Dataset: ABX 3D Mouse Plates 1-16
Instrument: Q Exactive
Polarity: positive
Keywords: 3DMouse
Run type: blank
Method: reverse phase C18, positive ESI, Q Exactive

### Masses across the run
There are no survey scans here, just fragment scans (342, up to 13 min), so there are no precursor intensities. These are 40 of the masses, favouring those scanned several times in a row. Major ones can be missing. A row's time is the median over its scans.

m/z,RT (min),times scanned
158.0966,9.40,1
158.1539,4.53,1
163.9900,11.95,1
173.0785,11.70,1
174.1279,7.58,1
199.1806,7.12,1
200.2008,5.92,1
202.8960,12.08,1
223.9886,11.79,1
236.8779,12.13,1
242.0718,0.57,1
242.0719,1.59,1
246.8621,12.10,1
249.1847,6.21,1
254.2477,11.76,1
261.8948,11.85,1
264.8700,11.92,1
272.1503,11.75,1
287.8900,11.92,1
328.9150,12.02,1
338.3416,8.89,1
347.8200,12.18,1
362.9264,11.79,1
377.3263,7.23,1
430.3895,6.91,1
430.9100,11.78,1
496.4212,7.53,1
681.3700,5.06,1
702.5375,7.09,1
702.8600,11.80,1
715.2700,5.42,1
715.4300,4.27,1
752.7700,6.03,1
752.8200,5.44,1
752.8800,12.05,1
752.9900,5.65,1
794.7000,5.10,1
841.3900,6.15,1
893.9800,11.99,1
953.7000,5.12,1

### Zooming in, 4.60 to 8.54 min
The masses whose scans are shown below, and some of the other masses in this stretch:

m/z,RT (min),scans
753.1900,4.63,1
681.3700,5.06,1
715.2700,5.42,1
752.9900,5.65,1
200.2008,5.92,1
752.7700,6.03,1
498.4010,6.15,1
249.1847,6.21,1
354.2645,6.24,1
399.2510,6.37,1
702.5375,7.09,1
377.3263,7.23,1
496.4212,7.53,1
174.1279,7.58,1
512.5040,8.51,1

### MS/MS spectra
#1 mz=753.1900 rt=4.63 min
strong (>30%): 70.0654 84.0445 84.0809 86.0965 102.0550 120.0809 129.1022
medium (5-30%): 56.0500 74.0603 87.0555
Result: Level 4: C24H41N4O19PS | [M+H]+.
Assigned peaks: 56.0500: C3H6N+ | 70.0654: C4H8N+ | 74.0603: C3H8NO+ | 84.0445: C4H6NO+ | 84.0809: C5H10N+ | 86.0965: C5H12N+ | 87.0555: C3H7N2O+ | 102.0550: C4H8NO2+ | 120.0809: C8H10N+ | 129.1022: C6H13N2O+

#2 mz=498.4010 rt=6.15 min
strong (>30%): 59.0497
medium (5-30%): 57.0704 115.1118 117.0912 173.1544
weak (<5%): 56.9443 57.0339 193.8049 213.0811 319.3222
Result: Ion C25H56NO8+, likely [M+NH4]+ of C25H52O8; structure open. Class: Organooxygen compounds.
Ranked candidates for C25H52O8 [M+NH4]+: CCCCOCC(C)OCC(C)OCC(C)OCC(C)OCC(C)OCC(C)OCC(C)O 25% | CCCCOC(C)COC(C)COC(C)COC(C)COC(C)COC(C)COC(C)CO 7% | other 68%
Assigned peaks: 57.0704: C4H9+ | 59.0497: C3H7O+ | 115.1118: C7H15O+ | 117.0912: C6H13O2+ | 173.1544: C10H21O2+

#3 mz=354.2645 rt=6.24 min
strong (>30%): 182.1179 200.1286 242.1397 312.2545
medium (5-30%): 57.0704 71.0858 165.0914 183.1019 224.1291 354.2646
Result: The ion is C20H36NO4+.
Assigned peaks: 57.0704: C4H9+ | 71.0858: C5H11+ | 165.0914: C10H13O2+ | 182.1179: C10H16NO2+ | 183.1019: C10H15O3+ | 200.1286: C10H18NO3+ | 224.1291: C12H18NO3+ | 242.1397: C12H20NO4+ | 312.2545: C18H34NO3+ (C2H2O lost) | 354.2646: C20H36NO4+ (precursor)

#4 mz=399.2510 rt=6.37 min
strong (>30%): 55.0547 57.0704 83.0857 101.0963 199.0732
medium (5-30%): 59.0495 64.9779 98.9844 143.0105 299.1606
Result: The ion is C18H40O7P+. Class: Organic phosphoric acids and derivatives.
Assigned peaks: 55.0547: C4H7+ | 57.0704: C4H9+ | 59.0495: C3H7O+ | 83.0857: C6H11+ | 98.9844: H4O4P+ | 101.0963: C6H13O+ | 143.0105: C2H8O5P+ | 199.0732: C6H16O5P+

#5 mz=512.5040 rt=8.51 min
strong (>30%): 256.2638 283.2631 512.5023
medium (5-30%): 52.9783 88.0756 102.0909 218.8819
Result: The ion is C32H66NO3+.
Assigned peaks: 88.0756: C4H10NO+ | 102.0909: C5H12NO+ | 256.2638: C16H34NO+ | 283.2631: C18H35O2+ | 512.5023: C32H66NO3+ (precursor)

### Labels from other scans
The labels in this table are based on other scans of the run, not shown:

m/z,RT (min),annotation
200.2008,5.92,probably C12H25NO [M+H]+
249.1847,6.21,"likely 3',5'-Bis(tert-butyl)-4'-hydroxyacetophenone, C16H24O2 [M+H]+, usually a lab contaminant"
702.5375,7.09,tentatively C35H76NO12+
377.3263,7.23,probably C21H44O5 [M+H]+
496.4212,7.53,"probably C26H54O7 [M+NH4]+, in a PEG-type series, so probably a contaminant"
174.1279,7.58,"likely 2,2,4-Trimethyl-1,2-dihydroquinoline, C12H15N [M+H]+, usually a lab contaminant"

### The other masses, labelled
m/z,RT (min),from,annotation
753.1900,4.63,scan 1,probably C24H41N4O19PS [M+H]+
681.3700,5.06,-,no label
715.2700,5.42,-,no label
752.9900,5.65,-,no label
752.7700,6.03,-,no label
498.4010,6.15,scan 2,probably C25H52O8 [M+NH4]+
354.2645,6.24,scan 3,C20H36NO4+
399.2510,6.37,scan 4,C18H40O7P+
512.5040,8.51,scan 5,C32H66NO3+